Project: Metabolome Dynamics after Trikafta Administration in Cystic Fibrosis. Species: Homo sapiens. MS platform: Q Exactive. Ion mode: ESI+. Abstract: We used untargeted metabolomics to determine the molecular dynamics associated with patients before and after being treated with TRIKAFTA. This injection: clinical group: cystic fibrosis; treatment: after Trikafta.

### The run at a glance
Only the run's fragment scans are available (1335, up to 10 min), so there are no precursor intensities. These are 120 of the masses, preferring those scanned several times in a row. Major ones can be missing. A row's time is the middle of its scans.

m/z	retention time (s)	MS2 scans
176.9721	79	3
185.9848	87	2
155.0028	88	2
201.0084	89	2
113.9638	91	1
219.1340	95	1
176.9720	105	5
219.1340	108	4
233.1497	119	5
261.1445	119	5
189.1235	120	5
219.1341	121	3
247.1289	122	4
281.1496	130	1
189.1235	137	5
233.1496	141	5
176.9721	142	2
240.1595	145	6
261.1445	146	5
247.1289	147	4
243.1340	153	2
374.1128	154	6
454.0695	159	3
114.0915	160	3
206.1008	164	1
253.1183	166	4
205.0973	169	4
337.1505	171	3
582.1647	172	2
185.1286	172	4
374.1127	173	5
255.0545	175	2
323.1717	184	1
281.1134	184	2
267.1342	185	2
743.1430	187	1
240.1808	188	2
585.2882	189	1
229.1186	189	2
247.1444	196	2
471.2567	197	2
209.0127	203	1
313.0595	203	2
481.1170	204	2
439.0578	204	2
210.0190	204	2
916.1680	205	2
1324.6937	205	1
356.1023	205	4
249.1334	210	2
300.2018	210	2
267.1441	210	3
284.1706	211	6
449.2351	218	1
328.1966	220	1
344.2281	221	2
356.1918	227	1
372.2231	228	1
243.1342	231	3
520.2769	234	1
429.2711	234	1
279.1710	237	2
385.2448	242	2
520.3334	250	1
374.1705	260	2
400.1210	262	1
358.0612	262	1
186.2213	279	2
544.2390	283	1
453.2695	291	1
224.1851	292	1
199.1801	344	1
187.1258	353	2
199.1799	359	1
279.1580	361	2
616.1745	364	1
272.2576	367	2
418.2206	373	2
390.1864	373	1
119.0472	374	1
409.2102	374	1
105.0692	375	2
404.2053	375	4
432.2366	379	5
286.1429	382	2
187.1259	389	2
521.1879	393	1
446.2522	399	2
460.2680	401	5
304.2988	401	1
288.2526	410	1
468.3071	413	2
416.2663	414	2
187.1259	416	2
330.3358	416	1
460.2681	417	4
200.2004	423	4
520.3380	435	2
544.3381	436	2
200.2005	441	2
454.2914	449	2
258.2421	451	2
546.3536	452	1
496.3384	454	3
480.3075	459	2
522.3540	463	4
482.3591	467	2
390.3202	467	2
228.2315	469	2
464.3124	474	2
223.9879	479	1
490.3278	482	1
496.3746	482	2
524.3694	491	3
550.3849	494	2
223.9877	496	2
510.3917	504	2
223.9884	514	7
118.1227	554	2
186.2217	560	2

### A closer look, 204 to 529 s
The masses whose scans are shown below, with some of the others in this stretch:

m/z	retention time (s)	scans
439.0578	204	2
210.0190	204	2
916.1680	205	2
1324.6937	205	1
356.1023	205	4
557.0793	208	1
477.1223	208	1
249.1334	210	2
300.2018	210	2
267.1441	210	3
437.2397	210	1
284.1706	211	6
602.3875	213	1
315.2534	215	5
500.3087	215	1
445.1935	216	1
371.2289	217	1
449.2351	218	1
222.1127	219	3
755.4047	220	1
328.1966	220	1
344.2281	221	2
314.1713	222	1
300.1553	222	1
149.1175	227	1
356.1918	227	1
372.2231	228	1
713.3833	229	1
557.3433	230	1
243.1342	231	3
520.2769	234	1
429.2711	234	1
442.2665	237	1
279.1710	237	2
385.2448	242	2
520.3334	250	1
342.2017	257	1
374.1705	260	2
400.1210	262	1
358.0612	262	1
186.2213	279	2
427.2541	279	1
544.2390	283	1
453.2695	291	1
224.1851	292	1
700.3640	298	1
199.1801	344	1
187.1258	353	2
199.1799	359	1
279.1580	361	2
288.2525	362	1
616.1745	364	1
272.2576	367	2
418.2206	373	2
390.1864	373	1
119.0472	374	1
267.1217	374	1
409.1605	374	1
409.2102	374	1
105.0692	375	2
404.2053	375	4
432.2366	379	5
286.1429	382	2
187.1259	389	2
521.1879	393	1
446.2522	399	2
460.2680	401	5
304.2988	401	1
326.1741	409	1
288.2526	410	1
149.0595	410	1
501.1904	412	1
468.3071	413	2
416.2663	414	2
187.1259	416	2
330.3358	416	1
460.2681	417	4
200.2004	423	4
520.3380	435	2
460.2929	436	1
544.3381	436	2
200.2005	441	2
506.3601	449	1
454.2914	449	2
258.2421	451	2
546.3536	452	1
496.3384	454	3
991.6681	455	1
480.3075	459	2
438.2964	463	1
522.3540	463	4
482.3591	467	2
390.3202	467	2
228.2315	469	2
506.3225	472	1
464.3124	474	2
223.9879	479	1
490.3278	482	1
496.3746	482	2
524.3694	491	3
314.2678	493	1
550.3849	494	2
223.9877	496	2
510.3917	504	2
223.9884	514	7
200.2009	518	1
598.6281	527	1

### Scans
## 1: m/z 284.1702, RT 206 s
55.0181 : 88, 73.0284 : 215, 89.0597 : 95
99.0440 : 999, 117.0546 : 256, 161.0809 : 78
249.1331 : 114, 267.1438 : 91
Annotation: Ion C11H26NO7+, likely [M+NH4]+ of C11H22O7; structure open. (p = 1.00).
Peak assignments:
55.0181: C3H3O+
73.0284: C3H5O2+
89.0597: C4H9O2+
99.0440: C5H7O2+
117.0546: C5H9O3+
249.1331: C11H21O6+ loss of H2O + NH3
267.1438: C11H23O7+ loss of NH3
Possible structures for C11H22O7 [M+NH4]+ (probability):
O=C(O)CCOCCOCCOCCOCCO (in silico) (10%)
O=C(CCOCCOCCOCCO)OCCO (in silico) (5%)
none of these (85%)

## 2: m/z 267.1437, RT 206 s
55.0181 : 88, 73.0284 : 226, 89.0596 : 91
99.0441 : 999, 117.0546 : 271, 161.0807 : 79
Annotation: Elutes with scan 1, and together they fit one molecule, C11H22O7, as [M+NH4]+ there and [M+H]+ here. That would make the ion C11H23O7+.
Peak assignments:
55.0181: C3H3O+
73.0284: C3H5O2+
89.0596: C4H9O2+
99.0441: C5H7O2+
117.0546: C5H9O3+
161.0807: C7H13O4+
Possible structures for C11H22O7 [M+H]+ (probability):
O=C(O)CCOCCOCCOCCOCCO (in silico) (4%)
O=C(CCO)OCCOCCOCCOCCO (in silico) (3%)
O=C(CCOCCO)OCCOCCOCCO (in silico) (3%)
none of these (90%)

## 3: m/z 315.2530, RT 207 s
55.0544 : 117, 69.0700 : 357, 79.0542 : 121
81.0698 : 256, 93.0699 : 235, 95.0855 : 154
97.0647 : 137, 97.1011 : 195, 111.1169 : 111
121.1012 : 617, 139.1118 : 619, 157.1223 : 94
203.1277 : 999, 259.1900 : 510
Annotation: Dibutyl sebacate, C18H34O4, [M+H]+, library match (level 2). SMILES O(CCCC)C(=O)CCCCCCCCC(=O)OCCCC.
Peak assignments:
55.0544: C4H7+
69.0700: C5H9+
79.0542: C6H7+
81.0698: C6H9+
93.0699: C7H9+
95.0855: C7H11+
97.0647: C6H9O+
97.1011: C7H13+
111.1169: C8H15+
121.1012: C9H13+
139.1118: C9H15O+
157.1223: C9H17O2+ (*CCCCC(=O)OCCCC)
203.1277: C10H19O4+
259.1900: C14H27O4+ (*OC(=O)CCCCCCCCC(=O)OCCCC)

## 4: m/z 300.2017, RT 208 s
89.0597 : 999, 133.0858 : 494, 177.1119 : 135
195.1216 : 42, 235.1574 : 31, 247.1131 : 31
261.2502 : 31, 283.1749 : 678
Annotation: [M+NH4]+ of C12H26O7: Hexaethylene glycol, OCCOCCOCCOCCOCCOCCO. (p = 0.94).
Peak assignments:
89.0597: C4H9O2+ (*CCOCCO)
133.0858: C6H13O3+ (*CCOCCOCCO)
195.1216: C8H19O5+ (*OCCOCCOCCOCCO)
283.1749: C12H27O7+ loss of NH3
Possible structures for C12H26O7 [M+NH4]+ (probability):
Hexaethylene glycol, OCCOCCOCCOCCOCCOCCO (94%)
none of these (6%)

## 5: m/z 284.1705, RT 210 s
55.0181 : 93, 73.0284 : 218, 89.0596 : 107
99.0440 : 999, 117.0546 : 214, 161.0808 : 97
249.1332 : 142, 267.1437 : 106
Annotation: Ion C11H26NO7+, likely [M+NH4]+ of C11H22O7; structure open. (p = 1.00).
Peak assignments:
55.0181: C3H3O+
73.0284: C3H5O2+
89.0596: C4H9O2+
99.0440: C5H7O2+
117.0546: C5H9O3+
249.1332: C11H21O6+ loss of H2O + NH3
267.1437: C11H23O7+ loss of NH3
Possible structures for C11H22O7 [M+NH4]+ (probability):
O=C(O)CCOCCOCCOCCOCCO (in silico) (10%)
O=C(CCOCCOCCOCCO)OCCO (in silico) (5%)
none of these (85%)

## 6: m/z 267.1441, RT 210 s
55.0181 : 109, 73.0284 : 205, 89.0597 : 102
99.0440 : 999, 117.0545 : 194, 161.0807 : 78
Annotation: Comes out with scan 1, and the two masses fit one molecule, C11H22O7, as [M+NH4]+ there and [M+H]+ here. So this ion is probably C11H23O7+.
Peak assignments:
55.0181: C3H3O+
73.0284: C3H5O2+
89.0597: C4H9O2+
99.0440: C5H7O2+
117.0545: C5H9O3+
161.0807: C7H13O4+
Possible structures for C11H22O7 [M+H]+ (probability):
O=C(O)CCOCCOCCOCCOCCO (in silico) (4%)
O=C(CCO)OCCOCCOCCOCCO (in silico) (3%)
O=C(CCOCCO)OCCOCCOCCO (in silico) (3%)
none of these (90%)

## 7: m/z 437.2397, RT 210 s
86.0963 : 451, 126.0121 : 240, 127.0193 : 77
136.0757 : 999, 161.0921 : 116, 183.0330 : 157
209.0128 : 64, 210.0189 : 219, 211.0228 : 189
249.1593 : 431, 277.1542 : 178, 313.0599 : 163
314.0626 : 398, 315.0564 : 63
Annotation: Tentative composition C21H33N4O6+. (p = 0.58).
Peak assignments:
86.0963: C5H12N+
136.0757: C8H10NO+
161.0921: C6H13N2O3+
211.0228: C9H7O6+
249.1593: C14H21N2O2+
277.1542: C15H21N2O3+

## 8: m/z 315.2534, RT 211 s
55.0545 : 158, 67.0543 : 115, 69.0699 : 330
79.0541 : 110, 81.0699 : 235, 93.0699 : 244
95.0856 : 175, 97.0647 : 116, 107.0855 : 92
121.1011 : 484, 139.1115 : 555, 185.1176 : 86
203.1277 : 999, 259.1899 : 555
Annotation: [M+H]+, C18H34O4, CCCCOC(=O)CCCCCCCCC(=O)OCCCC, Dibutyl sebacate [level 2].
Peak assignments:
55.0545: C4H7+
67.0543: C5H7+
69.0699: C5H9+
79.0541: C6H7+
81.0699: C6H9+
93.0699: C7H9+
95.0856: C7H11+
97.0647: C6H9O+
107.0855: C8H11+
121.1011: C9H13+
139.1115: C9H15O+
185.1176: C10H17O3+
203.1277: C10H19O4+
259.1899: C14H27O4+ (*OC(=O)CCCCCCCCC(=O)OCCCC)

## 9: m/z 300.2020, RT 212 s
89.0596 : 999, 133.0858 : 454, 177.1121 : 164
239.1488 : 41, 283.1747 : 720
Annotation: [M+NH4]+ of C12H26O7: Hexaethylene glycol, OCCOCCOCCOCCOCCOCCO. (p = 0.94).
Peak assignments:
89.0596: C4H9O2+ (*CCOCCO)
133.0858: C6H13O3+ (*CCOCCOCCO)
239.1488: C10H23O6+ (*OCCOCCOCCOCCOCCO)
283.1747: C12H27O7+ loss of NH3
Possible structures for C12H26O7 [M+NH4]+ (probability):
Hexaethylene glycol, OCCOCCOCCOCCOCCOCCO (94%)
none of these (6%)

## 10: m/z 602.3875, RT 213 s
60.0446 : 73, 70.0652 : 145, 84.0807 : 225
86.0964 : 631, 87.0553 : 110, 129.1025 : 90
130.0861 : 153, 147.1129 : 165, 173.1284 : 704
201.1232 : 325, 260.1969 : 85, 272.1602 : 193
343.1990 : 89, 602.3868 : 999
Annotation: Ion C27H52N7O8+, likely [M+H]+ of C27H51N7O8; structure open. (p = 0.97). Likely class: Carboxylic acids and derivatives.
Peak assignments:
60.0446: C2H6NO+
70.0652: C4H8N+
84.0807: C5H10N+
86.0964: C5H12N+
87.0553: C3H7N2O+
129.1025: C6H13N2O+
130.0861: C6H12NO2+
147.1129: C6H15N2O2+
173.1284: C8H17N2O2+
201.1232: C9H17N2O3+
260.1969: C12H26N3O3+
602.3868: precursor

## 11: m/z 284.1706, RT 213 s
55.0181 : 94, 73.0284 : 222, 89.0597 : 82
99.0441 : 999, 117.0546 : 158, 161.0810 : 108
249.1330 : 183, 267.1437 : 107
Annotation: Ion C11H26NO7+, likely [M+NH4]+ of C11H22O7; structure open. (p = 1.00).
Peak assignments:
55.0181: C3H3O+
73.0284: C3H5O2+
89.0597: C4H9O2+
99.0441: C5H7O2+
117.0546: C5H9O3+
249.1330: C11H21O6+ loss of H2O + NH3
267.1437: C11H23O7+ loss of NH3
Possible structures for C11H22O7 [M+NH4]+ (probability):
O=C(O)CCOCCOCCOCCOCCO (in silico) (10%)
O=C(CCOCCOCCOCCO)OCCO (in silico) (5%)
none of these (85%)

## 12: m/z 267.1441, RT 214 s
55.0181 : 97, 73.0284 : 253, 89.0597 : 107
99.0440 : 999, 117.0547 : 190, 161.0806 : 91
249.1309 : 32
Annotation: Elutes with scan 1, and the two masses fit one molecule, C11H22O7, as [M+NH4]+ there and [M+H]+ here. That would make the ion C11H23O7+.
Peak assignments:
55.0181: C3H3O+
73.0284: C3H5O2+
89.0597: C4H9O2+
99.0440: C5H7O2+
117.0547: C5H9O3+
161.0806: C7H13O4+
Possible structures for C11H22O7 [M+H]+ (probability):
O=C(O)CCOCCOCCOCCOCCO (in silico) (4%)
O=C(CCO)OCCOCCOCCOCCO (in silico) (3%)
O=C(CCOCCO)OCCOCCOCCO (in silico) (3%)
none of these (90%)

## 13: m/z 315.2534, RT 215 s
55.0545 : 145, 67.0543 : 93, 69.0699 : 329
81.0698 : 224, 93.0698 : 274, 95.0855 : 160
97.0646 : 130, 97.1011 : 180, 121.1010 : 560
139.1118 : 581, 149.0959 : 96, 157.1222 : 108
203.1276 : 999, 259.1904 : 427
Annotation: Level 2: Dibutyl sebacate | C18H34O4 | [M+H]+ | CCCCOC(=O)CCCCCCCCC(=O)OCCCC No standard was run, so an isomer is possible.
Peak assignments:
55.0545: C4H7+
67.0543: C5H7+
69.0699: C5H9+
81.0698: C6H9+
93.0698: C7H9+
95.0855: C7H11+
97.0646: C6H9O+
97.1011: C7H13+
121.1010: C9H13+
139.1118: C9H15O+
149.0959: C10H13O+
157.1222: C9H17O2+ (*CCCCC(=O)OCCCC)
203.1276: C10H19O4+
259.1904: C14H27O4+ (*OC(=O)CCCCCCCCC(=O)OCCCC)

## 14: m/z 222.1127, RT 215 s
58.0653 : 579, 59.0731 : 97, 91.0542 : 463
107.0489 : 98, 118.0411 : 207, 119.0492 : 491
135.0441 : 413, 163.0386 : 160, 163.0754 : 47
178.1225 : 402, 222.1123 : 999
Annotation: Ion formula C12H16NO3+; adduct and structure open. (p = 1.00).
Peak assignments:
58.0653: C3H8N+
91.0542: C7H7+
107.0489: C7H7O+
118.0411: C8H6O+•
119.0492: C8H7O+
135.0441: C8H7O2+ loss of C4H9NO
163.0386: C9H7O3+ loss of C3H9N
163.0754: C10H11O2+ loss of C2H5NO
178.1225: C11H16NO+ loss of CO2
222.1123: precursor

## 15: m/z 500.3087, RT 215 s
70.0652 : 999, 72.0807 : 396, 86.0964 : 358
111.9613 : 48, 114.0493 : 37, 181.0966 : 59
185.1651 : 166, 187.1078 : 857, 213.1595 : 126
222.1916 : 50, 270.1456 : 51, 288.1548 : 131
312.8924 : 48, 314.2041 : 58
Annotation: Ion C23H42N5O7+, likely [M+H]+ of C23H41N5O7; structure open. (p = 1.00).
Peak assignments:
70.0652: C4H8N+
72.0807: C4H10N+
86.0964: C5H12N+
181.0966: C9H13N2O2+
185.1651: C10H21N2O+
187.1078: C8H15N2O3+
213.1595: C11H21N2O2+
222.1916: C8H24N5O2+
288.1548: C12H22N3O5+
314.2041: C10H28N5O6+
Possible structures for C23H41N5O7 [M+H]+ (probability):
CC(C)CC(N)C(=O)NC(C(=O)NC(C(=O)N1CCCC1C(=O)NC(C)C(=O)O)C(C)O)C(C)C (in silico) (7%)
CC(C)CC(NC(=O)C(N)C(C)C)C(=O)NC(C(=O)N1CCCC1C(=O)NC(C)C(=O)O)C(C)O (in silico) (4%)
none of these (89%)

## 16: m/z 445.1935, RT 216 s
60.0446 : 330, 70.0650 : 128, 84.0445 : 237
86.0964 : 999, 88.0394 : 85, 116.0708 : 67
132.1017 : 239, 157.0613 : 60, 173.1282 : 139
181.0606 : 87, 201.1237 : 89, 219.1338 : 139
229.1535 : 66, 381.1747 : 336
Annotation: Ion C18H29N4O9+, likely [M+H]+ of C18H28N4O9; structure open. (p = 0.92).
Peak assignments:
60.0446: C2H6NO+
70.0650: C4H8N+
84.0445: C4H6NO+
86.0964: C5H12N+
88.0394: C3H6NO2+
116.0708: C5H10NO2+
132.1017: C6H14NO2+
157.0613: C6H9N2O3+
173.1282: C8H17N2O2+
181.0606: C8H9N2O3+
201.1237: C9H17N2O3+
219.1338: C9H19N2O4+
229.1535: C11H21N2O3+
381.1747: C17H25N4O6+ loss of CH2O2 + H2O
Possible structures for C18H28N4O9 [M+H]+ (probability):
CCC(C)C(NC(=O)C(CO)NC(=O)C(CC(=O)O)NC(=O)C1CCC(=O)N1)C(=O)O (in silico) (16%)
none of these (84%)

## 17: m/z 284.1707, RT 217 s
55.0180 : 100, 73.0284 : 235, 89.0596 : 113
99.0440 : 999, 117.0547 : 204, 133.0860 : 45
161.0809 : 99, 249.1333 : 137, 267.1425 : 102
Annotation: Ion C11H26NO7+, likely [M+NH4]+ of C11H22O7; structure open. (p = 1.00).
Peak assignments:
55.0180: C3H3O+
73.0284: C3H5O2+
89.0596: C4H9O2+
99.0440: C5H7O2+
117.0547: C5H9O3+
133.0860: C6H13O3+
249.1333: C11H21O6+ loss of H2O + NH3
267.1425: C11H23O7+ loss of NH3
Possible structures for C11H22O7 [M+NH4]+ (probability):
O=C(O)CCOCCOCCOCCOCCO (in silico) (10%)
O=C(CCOCCOCCOCCO)OCCO (in silico) (5%)
none of these (85%)

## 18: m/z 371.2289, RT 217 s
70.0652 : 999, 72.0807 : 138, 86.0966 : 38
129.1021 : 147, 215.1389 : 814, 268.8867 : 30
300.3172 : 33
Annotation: Ion C17H31N4O5+, likely [M+H]+ of C17H30N4O5; structure open. (p = 1.00).
Peak assignments:
70.0652: C4H8N+
72.0807: C4H10N+
129.1021: C6H13N2O+
215.1389: C10H19N2O3+
Possible structures for C17H30N4O5 [M+H]+ (probability):
CC(C)C(NC(=O)C1CCCN1C(=O)C(NC(=O)CN)C(C)C)C(=O)O (in silico) (21%)
none of these (79%)

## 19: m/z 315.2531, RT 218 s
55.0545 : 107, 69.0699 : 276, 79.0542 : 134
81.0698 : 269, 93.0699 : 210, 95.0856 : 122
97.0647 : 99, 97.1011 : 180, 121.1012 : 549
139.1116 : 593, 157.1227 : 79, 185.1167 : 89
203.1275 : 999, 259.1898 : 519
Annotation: Dibutyl sebacate, C18H34O4, [M+H]+, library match (level 2). SMILES CCCCOC(=O)CCCCCCCCC(=O)OCCCC A positional isomer or stereoisomer could give the same spectrum.
Peak assignments:
55.0545: C4H7+
69.0699: C5H9+
79.0542: C6H7+
81.0698: C6H9+
93.0699: C7H9+
95.0856: C7H11+
97.0647: C6H9O+
97.1011: C7H13+
121.1012: C9H13+
139.1116: C9H15O+
157.1227: C9H17O2+ (*CCCCC(=O)OCCCC)
185.1167: C10H17O3+
203.1275: C10H19O4+
259.1898: C14H27O4+ (*OC(=O)CCCCCCCCC(=O)OCCCC)

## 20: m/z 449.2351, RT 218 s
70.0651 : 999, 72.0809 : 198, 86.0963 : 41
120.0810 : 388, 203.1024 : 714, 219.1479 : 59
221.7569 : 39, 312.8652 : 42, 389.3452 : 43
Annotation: Ion C22H33N4O6+, likely [M+H]+ of C22H32N4O6; structure open. (p = 0.99).
Peak assignments:
70.0651: C4H8N+
72.0809: C4H10N+
86.0963: C5H12N+
120.0810: C8H10N+
203.1024: C8H15N2O4+
219.1479: C13H19N2O+
Possible structures for C22H32N4O6 [M+H]+ (probability):
CC(C)C(N)C(=O)NC(Cc1ccccc1)C(=O)N1CCCC1C(=O)NC(CO)C(=O)O (in silico) (21%)
none of these (79%)

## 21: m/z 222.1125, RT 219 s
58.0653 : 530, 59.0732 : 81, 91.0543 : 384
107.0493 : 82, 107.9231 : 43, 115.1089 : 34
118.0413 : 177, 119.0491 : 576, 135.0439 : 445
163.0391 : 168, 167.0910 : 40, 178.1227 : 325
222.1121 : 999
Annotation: Ion formula C12H16NO3+; adduct and structure open. (p = 1.00).
Peak assignments:
58.0653: C3H8N+
91.0543: C7H7+
107.0493: C7H7O+
118.0413: C8H6O+•
119.0491: C8H7O+
135.0439: C8H7O2+ loss of C4H9NO
163.0391: C9H7O3+ loss of C3H9N
178.1227: C11H16NO+ loss of CO2
222.1121: precursor

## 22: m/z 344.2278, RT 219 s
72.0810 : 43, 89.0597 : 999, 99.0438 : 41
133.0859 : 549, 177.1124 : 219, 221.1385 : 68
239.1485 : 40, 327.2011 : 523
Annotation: [M+NH4]+ of C14H30O8: heptaethylene glycol, OCCOCCOCCOCCOCCOCCOCCO. (p = 0.95). Likely class: Organooxygen compounds.
Peak assignments:
89.0597: C4H9O2+ (*CCOCCO)
99.0438: C5H7O2+
133.0859: C6H13O3+ (*CCOCCOCCO)
177.1124: C8H17O4+ (*CCOCCOCCOCCO)
327.2011: C14H31O8+ loss of NH3
Possible structures for C14H30O8 [M+NH4]+ (probability):
heptaethylene glycol, OCCOCCOCCOCCOCCOCCOCCO (95%)
none of these (5%)

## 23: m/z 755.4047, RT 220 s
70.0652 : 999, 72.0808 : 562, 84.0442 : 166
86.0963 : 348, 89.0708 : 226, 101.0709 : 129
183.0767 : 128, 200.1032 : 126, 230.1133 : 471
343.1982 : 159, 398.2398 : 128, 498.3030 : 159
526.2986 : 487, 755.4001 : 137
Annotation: Ion C32H55N10O11+, likely [M+H]+ of C32H54N10O11; structure open. (p = 0.94).
Peak assignments:
70.0652: C4H8N+
72.0808: C4H10N+
84.0442: C4H6NO+
86.0963: C5H12N+
89.0708: C3H9N2O+
101.0709: C4H9N2O+
183.0767: C8H11N2O3+
200.1032: C8H14N3O3+
755.4001: precursor

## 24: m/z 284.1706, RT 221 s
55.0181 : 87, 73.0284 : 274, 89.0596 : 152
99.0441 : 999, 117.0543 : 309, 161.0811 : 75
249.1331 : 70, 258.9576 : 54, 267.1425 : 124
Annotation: Ion C11H26NO7+, likely [M+NH4]+ of C11H22O7; structure open. (p = 1.00).
Peak assignments:
55.0181: C3H3O+
73.0284: C3H5O2+
89.0596: C4H9O2+
99.0441: C5H7O2+
117.0543: C5H9O3+
249.1331: C11H21O6+ loss of H2O + NH3
267.1425: C11H23O7+ loss of NH3
Possible structures for C11H22O7 [M+NH4]+ (probability):
O=C(O)CCOCCOCCOCCOCCO (in silico) (10%)
O=C(CCOCCOCCOCCO)OCCO (in silico) (5%)
none of these (85%)

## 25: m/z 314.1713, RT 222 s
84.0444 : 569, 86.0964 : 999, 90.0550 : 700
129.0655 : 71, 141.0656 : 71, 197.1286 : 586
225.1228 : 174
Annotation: Ion formula C14H24N3O5+; adduct and structure open. (p = 1.00).
Peak assignments:
84.0444: C4H6NO+
86.0964: C5H12N+
90.0550: C3H8NO2+
129.0655: C5H9N2O2+
141.0656: C6H9N2O2+
197.1286: C10H17N2O2+
225.1228: C11H17N2O3+ loss of C3H7NO2

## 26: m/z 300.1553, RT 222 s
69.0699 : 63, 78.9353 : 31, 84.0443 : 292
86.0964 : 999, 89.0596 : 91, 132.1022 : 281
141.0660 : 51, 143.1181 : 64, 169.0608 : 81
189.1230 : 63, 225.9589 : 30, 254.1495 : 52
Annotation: Ion formula C13H22N3O5+; adduct and structure open. (p = 1.00).
Peak assignments:
69.0699: C5H9+
84.0443: C4H6NO+
86.0964: C5H12N+
89.0596: C4H9O2+
132.1022: C6H14NO2+
141.0660: C6H9N2O2+
143.1181: C7H15N2O+
169.0608: C7H9N2O3+
189.1230: C8H17N2O3+
254.1495: C12H20N3O3+ loss of CH2O2

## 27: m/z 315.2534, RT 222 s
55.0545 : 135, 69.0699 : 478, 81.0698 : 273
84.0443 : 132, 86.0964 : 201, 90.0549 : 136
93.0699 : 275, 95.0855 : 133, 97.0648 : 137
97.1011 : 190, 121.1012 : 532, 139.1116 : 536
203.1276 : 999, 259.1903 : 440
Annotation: Putatively Dibutyl sebacate (C18H34O4, [M+H]+): CCCCOC(=O)CCCCCCCCC(=O)OCCCC No standard was run, so an isomer is possible.
Peak assignments:
55.0545: C4H7+
69.0699: C5H9+
81.0698: C6H9+
93.0699: C7H9+
95.0855: C7H11+
97.0648: C6H9O+
97.1011: C7H13+
121.1012: C9H13+
139.1116: C9H15O+
203.1276: C10H19O4+
259.1903: C14H27O4+ (*OC(=O)CCCCCCCCC(=O)OCCCC)

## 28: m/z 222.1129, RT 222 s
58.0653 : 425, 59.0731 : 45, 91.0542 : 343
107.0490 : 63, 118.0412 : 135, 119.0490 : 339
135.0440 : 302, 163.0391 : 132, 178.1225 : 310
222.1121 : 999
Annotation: Ion formula C12H16NO3+; adduct and structure open. (p = 1.00).
Peak assignments:
58.0653: C3H8N+
91.0542: C7H7+
107.0490: C7H7O+
118.0412: C8H6O+•
119.0490: C8H7O+
135.0440: C8H7O2+ loss of C4H9NO
163.0391: C9H7O3+ loss of C3H9N
178.1225: C11H16NO+ loss of CO2
222.1121: precursor

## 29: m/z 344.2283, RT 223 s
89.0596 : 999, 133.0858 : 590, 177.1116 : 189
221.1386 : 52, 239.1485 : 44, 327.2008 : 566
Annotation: [M+NH4]+ of C14H30O8: heptaethylene glycol, OCCOCCOCCOCCOCCOCCOCCO. (p = 0.96).
Peak assignments:
89.0596: C4H9O2+ (*CCOCCO)
133.0858: C6H13O3+ (*CCOCCOCCO)
177.1116: C8H17O4+ (*CCOCCOCCOCCO)
239.1485: C10H23O6+ (*OCCOCCOCCOCCOCCO)
327.2008: C14H31O8+ loss of NH3
Possible structures for C14H30O8 [M+NH4]+ (probability):
heptaethylene glycol, OCCOCCOCCOCCOCCOCCOCCO (96%)
none of these (4%)

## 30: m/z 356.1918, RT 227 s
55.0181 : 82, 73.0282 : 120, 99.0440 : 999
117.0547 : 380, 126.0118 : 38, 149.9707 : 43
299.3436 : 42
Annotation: [M+NH4]+ of C14H26O9; best candidate, uncertain: O=C(O)CCOCCOCCOCCOCCOCCC(=O)O. (p = 0.51).
Peak assignments:
55.0181: C3H3O+
73.0282: C3H5O2+
99.0440: C5H7O2+
117.0547: C5H9O3+
Possible structures for C14H26O9 [M+NH4]+ (probability):
O=C(O)CCOCCOCCOCCOCCOCCC(=O)O (51%)
none of these (49%)

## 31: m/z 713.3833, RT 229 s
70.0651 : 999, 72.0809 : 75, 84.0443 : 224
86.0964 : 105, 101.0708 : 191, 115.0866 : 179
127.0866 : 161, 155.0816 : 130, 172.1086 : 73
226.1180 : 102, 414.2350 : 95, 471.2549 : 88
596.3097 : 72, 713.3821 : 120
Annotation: Ion C31H53N8O11+, likely [M+H]+ of C31H52N8O11; structure open. (p = 0.97).
Peak assignments:
70.0651: C4H8N+
72.0809: C4H10N+
84.0443: C4H6NO+
86.0964: C5H12N+
101.0708: C4H9N2O+
115.0866: C5H11N2O+
127.0866: C6H11N2O+
155.0816: C7H11N2O2+
226.1180: C10H16N3O3+
713.3821: precursor

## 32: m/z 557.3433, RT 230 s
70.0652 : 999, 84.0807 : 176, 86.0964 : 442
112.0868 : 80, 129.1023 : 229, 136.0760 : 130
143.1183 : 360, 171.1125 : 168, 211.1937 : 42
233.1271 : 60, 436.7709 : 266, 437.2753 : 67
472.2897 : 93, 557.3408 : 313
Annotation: Low-mass fragments fit 143.1183 C7H15N2O+, 136.0760 C8H10NO+, 86.0964 C5H12N+, 84.0807 C5H10N+, 70.0652 C4H8N+. Possible markers: 86.0964 (leucine or isoleucine immonium), 84.0807 (lysine or pipecolate immonium), 70.0652 (proline immonium).

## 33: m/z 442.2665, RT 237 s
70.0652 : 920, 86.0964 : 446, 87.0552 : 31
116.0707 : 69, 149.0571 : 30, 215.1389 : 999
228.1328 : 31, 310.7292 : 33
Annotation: Ion C20H36N5O6+, likely [M+H]+ of C20H35N5O6; structure open. (p = 1.00).
Peak assignments:
70.0652: C4H8N+
86.0964: C5H12N+
116.0707: C5H10NO2+
215.1389: C10H19N2O3+
Possible structures for C20H35N5O6 [M+H]+ (probability):
CCC(C)C(N)C(=O)NC(CC(N)=O)C(=O)N1CCCC1C(=O)NC(C(=O)O)C(C)C (in silico) (6%)
CCC(C)C(NC(=O)CNC(=O)CN)C(=O)N1CCCC1C(=O)NC(C(=O)O)C(C)C (in silico) (4%)
none of these (90%)

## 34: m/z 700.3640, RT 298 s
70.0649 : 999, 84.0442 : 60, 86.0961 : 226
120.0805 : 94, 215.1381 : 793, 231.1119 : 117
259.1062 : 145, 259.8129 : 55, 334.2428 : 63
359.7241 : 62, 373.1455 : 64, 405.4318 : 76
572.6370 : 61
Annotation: Ion C34H50N7O9+, likely [M+H]+ of C34H49N7O9; structure open. (p = 0.94).
Peak assignments:
70.0649: C4H8N+
84.0442: C4H6NO+
86.0961: C5H12N+
120.0805: C8H10N+
215.1381: C10H19N2O3+
231.1119: C13H15N2O2+
259.1062: C14H15N2O3+
334.2428: C14H32N5O4+
Possible structures for C34H49N7O9 [M+H]+ (probability):
CCC(C)C(NC(=O)CNC(=O)CNC(=O)C(Cc1ccccc1)NC(=O)C1CCC(=O)N1)C(=O)N1CCCC1C(=O)NC(C(=O)O)C(C)C (in silico) (16%)
CC(C)CC(NC(=O)CNC(=O)CNC(=O)C(Cc1ccccc1)NC(=O)C1CCC(=O)N1)C(=O)N1CCCC1C(=O)NC(C(=O)O)C(C)C (in silico) (6%)
none of these (78%)

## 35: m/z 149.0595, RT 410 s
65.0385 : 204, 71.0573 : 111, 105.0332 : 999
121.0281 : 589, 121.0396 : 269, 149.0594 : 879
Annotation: Ion C9H9O2+, likely [M+H]+ of C9H8O2; structure open. (p = 0.92).
Peak assignments:
65.0385: C5H5+ loss of C4H4O2
105.0332: C7H5O+ loss of C2H4O
121.0281: C7H5O2+ loss of C2H4
149.0594: precursor
Possible structures for C9H8O2 [M+H]+ (probability):
Vinyl benzoate, C=COC(=O)c1ccccc1 (35%)
6,7-didehydro-3,4-dihydro-2H-benzo[b][1,4]dioxepine, c1ccc2c(c#1)OCCCO2 (10%)
none of these (55%)

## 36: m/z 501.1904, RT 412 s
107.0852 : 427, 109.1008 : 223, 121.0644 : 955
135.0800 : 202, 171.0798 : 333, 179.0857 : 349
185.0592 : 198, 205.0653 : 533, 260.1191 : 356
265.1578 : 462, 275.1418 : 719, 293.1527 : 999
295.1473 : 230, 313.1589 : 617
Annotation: Level 2: Fluticasone propionate | C25H31F3O5S | [M+H]+ | CCC(=O)OC1(C(=O)SCF)C(C)CC2C3CC(F)C4=CC(=O)C=CC4(C)C3(F)C(O)CC21C.
Peak assignments:
109.1008: C8H13+
135.0800: C9H11O+

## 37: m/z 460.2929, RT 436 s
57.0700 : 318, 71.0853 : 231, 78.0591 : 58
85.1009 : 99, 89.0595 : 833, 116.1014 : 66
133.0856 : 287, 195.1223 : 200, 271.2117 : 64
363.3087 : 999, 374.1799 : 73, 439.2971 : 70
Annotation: Tentatively CCCCCCCCCCCCOCCOCCOCCOCCOS(=O)(=O)O or a related isomer (C20H42O8S, [M+NH4]+). (p = 0.68).
Peak assignments:
57.0700: C4H9+
71.0853: C5H11+
85.1009: C6H13+
89.0595: C4H9O2+
133.0856: C6H13O3+
195.1223: C8H19O5+
363.3087: C20H43O5+ loss of H3NO3S

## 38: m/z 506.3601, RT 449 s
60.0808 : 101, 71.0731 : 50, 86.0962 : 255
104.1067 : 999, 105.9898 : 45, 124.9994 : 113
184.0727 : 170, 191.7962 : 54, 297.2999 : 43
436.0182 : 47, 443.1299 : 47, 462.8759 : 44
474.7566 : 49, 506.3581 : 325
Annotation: Ion C26H53NO6P+, likely [M+H]+ of C26H52NO6P; structure open. (p = 0.90).
Peak assignments:
60.0808: C3H10N+
86.0962: C5H12N+
104.1067: C5H14NO+
124.9994: C2H6O4P+
184.0727: C5H15NO4P+
506.3581: precursor

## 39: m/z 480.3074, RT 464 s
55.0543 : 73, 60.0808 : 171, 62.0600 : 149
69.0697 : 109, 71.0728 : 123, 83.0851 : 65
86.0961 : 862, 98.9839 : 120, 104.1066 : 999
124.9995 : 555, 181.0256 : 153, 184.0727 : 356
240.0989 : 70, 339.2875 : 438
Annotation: Ion formula C23H47NO7P+; adduct and structure open. (p = 1.00).
Peak assignments:
55.0543: C4H7+
60.0808: C3H10N+
62.0600: C2H8NO+
69.0697: C5H9+
83.0851: C6H11+
86.0961: C5H12N+
98.9839: H4O4P+
104.1066: C5H14NO+
124.9995: C2H6O4P+
181.0256: C5H10O5P+
184.0727: C5H15NO4P+
240.0989: C8H19NO5P+
339.2875: C21H39O3+

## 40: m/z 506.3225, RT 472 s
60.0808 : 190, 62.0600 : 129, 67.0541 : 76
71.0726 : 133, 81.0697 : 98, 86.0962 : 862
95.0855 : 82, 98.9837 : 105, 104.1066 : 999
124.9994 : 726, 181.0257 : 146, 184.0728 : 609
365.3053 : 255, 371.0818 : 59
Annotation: Ion formula C25H49NO7P+; adduct and structure open. (p = 1.00).
Peak assignments:
60.0808: C3H10N+
62.0600: C2H8NO+
67.0541: C5H7+
81.0697: C6H9+
86.0962: C5H12N+
95.0855: C7H11+
98.9837: H4O4P+
104.1066: C5H14NO+
124.9994: C2H6O4P+
181.0257: C5H10O5P+
184.0728: C5H15NO4P+
365.3053: C23H41O3+

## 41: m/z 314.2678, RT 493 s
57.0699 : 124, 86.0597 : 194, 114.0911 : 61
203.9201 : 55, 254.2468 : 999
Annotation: Ion C18H36NO3+, likely [M+H]+ of C18H35NO3; structure open. (p = 0.97).
Peak assignments:
57.0699: C4H9+
86.0597: C4H8NO+
114.0911: C6H12NO+
254.2468: C16H32NO+ loss of C2H4O2
Possible structures for C18H35NO3 [M+H]+ (probability):
[(2S,3R)-2-acetamidotetradecan-3-yl] acetate, CCCCCCCCCCCC(OC(C)=O)C(C)NC(C)=O (11%)
[4-(dodecylamino)-4-oxobutyl] acetate, CCCCCCCCCCCCNC(=O)CCCOC(C)=O (7%)
none of these (82%)

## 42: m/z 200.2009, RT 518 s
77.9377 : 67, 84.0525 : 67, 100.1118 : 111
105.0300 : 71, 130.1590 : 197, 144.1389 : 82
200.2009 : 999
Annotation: Ion C12H26NO+, likely [M+H]+ of C12H25NO; structure open. (p = 0.85).
Peak assignments:
100.1118: C6H14N+
130.1590: C8H20N+ loss of C4H6O
144.1389: C8H18NO+ loss of C4H8
200.2009: precursor
Possible structures for C12H25NO [M+H]+ (probability):
N,N-dibutylbutanamide, CCCCN(CCCC)C(=O)CCC (22%)
N,N-dibutyl-2-methylpropanamide, CCCCN(CCCC)C(=O)C(C)C (3%)
none of these (75%)

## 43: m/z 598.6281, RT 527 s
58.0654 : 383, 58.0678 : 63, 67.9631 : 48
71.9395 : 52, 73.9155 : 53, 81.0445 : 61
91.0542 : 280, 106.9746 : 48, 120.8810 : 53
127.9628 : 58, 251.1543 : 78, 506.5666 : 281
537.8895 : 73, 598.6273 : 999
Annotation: Ion formula C42H80N+; adduct and structure open. (p = 0.93).
Peak assignments:
58.0654: C3H8N+
91.0542: C7H7+
506.5666: C35H72N+ loss of C7H8
598.6273: precursor
Possible structures for C42H80N [M]+ (probability):
benzyl-dimethyl-tritriacontan-17-ylazanium, CCCCCCCCCCCCCCCCC(CCCCCCCCCCCCCCCC)[N+](C)(C)Cc1ccccc1 (13%)
none of these (87%)

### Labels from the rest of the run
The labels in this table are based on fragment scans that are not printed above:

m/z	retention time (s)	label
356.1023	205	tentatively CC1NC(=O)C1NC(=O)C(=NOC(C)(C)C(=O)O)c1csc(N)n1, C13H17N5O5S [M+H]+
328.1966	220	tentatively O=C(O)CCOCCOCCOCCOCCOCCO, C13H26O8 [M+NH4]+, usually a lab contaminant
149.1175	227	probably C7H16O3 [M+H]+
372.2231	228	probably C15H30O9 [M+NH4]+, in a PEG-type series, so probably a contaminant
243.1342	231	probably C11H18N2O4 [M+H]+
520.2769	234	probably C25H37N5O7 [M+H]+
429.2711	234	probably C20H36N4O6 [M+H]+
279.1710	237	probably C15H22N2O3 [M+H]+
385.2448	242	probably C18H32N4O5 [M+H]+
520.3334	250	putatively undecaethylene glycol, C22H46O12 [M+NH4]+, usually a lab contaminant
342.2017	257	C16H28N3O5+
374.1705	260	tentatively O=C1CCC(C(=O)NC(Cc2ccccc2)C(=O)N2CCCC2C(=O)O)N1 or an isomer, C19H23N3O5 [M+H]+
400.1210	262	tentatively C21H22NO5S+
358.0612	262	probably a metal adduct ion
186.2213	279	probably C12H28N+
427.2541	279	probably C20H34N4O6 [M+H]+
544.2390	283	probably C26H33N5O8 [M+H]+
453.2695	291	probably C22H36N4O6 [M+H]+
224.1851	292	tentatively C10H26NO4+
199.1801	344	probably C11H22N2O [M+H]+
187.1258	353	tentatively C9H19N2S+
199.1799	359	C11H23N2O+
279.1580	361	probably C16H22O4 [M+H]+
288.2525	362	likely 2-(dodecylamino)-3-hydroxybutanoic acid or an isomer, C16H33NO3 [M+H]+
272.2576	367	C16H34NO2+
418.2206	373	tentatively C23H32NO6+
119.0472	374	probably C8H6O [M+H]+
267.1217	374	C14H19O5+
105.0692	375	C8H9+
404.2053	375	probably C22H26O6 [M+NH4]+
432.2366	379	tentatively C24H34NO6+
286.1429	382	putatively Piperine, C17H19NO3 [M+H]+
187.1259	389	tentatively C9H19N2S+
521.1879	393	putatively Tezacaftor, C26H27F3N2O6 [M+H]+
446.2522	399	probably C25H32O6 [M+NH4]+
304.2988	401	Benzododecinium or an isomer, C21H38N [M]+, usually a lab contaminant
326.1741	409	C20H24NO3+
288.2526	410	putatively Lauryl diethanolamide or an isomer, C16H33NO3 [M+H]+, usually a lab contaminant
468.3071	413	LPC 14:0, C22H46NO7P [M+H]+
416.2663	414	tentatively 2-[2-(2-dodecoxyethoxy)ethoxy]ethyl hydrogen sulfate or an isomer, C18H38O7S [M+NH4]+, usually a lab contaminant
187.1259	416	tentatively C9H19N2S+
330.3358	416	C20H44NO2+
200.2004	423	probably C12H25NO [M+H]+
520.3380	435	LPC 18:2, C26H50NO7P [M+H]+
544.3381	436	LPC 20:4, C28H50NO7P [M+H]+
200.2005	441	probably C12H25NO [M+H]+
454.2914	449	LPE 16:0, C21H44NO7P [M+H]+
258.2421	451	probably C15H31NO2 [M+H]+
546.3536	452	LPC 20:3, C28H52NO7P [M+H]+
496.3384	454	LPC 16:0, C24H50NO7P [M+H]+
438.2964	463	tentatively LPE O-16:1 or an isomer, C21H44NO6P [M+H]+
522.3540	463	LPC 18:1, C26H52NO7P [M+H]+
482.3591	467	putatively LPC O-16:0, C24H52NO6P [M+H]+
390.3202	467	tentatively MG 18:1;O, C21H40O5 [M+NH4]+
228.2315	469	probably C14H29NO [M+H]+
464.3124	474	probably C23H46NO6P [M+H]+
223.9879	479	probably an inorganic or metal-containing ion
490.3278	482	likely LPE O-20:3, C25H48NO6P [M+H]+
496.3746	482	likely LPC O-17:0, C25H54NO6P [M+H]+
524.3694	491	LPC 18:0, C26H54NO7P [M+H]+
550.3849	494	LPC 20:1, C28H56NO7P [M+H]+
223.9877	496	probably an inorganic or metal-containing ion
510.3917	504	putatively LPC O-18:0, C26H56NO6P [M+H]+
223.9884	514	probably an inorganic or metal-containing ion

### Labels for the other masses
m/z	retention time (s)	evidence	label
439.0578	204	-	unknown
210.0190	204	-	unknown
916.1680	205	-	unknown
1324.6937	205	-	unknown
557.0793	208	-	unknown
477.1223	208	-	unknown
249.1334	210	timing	probably [M+H-H2O]+ of the molecule that gives 267.1441 (C11H22O7)
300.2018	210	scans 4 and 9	Hexaethylene glycol, C12H26O7 [M+NH4]+, usually a lab contaminant
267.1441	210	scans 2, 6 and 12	probably C11H22O7 [M+H]+
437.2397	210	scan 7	tentatively C21H33N4O6+
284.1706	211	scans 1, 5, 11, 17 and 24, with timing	probably [M+NH4]+ of the molecule that gives 267.1441 (C11H22O7)
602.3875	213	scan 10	probably C27H51N7O8 [M+H]+
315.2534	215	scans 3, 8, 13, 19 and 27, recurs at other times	putatively Dibutyl sebacate, C18H34O4 [M+H]+, usually a lab contaminant (perhaps background, or a peak's tail)
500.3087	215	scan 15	probably C23H41N5O7 [M+H]+
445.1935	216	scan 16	probably C18H28N4O9 [M+H]+
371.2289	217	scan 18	probably C17H30N4O5 [M+H]+
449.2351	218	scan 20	probably C22H32N4O6 [M+H]+
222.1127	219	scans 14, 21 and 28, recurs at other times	C12H16NO3+ (perhaps background, or a peak's tail)
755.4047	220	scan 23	probably C32H54N10O11 [M+H]+
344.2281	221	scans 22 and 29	heptaethylene glycol, C14H30O8 [M+NH4]+, usually a lab contaminant
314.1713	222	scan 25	C14H24N3O5+
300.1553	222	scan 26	C13H22N3O5+
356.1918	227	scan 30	tentatively O=C(O)CCOCCOCCOCCOCCOCCC(=O)O, C14H26O9 [M+NH4]+, usually a lab contaminant
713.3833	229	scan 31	probably C31H52N8O11 [M+H]+
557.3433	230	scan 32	unknown
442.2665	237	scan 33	probably C20H35N5O6 [M+H]+
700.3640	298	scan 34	probably C34H49N7O9 [M+H]+
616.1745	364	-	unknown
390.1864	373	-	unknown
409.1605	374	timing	probably [M+Na]+ of the molecule that gives 404.2053 (C22H26O6)
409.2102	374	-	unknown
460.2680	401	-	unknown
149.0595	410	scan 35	probably C9H8O2 [M+H]+
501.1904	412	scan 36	putatively Fluticasone propionate, C25H31F3O5S [M+H]+
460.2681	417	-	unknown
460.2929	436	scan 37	tentatively CCCCCCCCCCCCOCCOCCOCCOCCOS(=O)(=O)O or an isomer, C20H42O8S [M+NH4]+, usually a lab contaminant
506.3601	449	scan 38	probably C26H52NO6P [M+H]+
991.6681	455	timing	probably [2M+H]+ of the molecule that gives 496.3384 (LPC 16:0)
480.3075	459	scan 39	C23H47NO7P+
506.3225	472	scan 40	C25H49NO7P+
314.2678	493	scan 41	probably C18H35NO3 [M+H]+
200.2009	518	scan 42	probably C12H25NO [M+H]+
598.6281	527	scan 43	C42H80N+

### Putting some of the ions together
- At 210 s, 3 masses probably come from one molecule, C11H22O7: 267.1441 [M+H]+, 284.1706 [M+NH4]+ and 249.1334 [M+H-H2O]+.
- At 375 s, 2 masses probably come from one molecule, C22H26O6: 404.2053 [M+NH4]+ and 409.1605 [M+Na]+.
- At 454 s, 2 masses probably come from one molecule, LPC 16:0 (C24H50NO7P): 496.3384 [M+H]+ and 991.6681 [2M+H]+.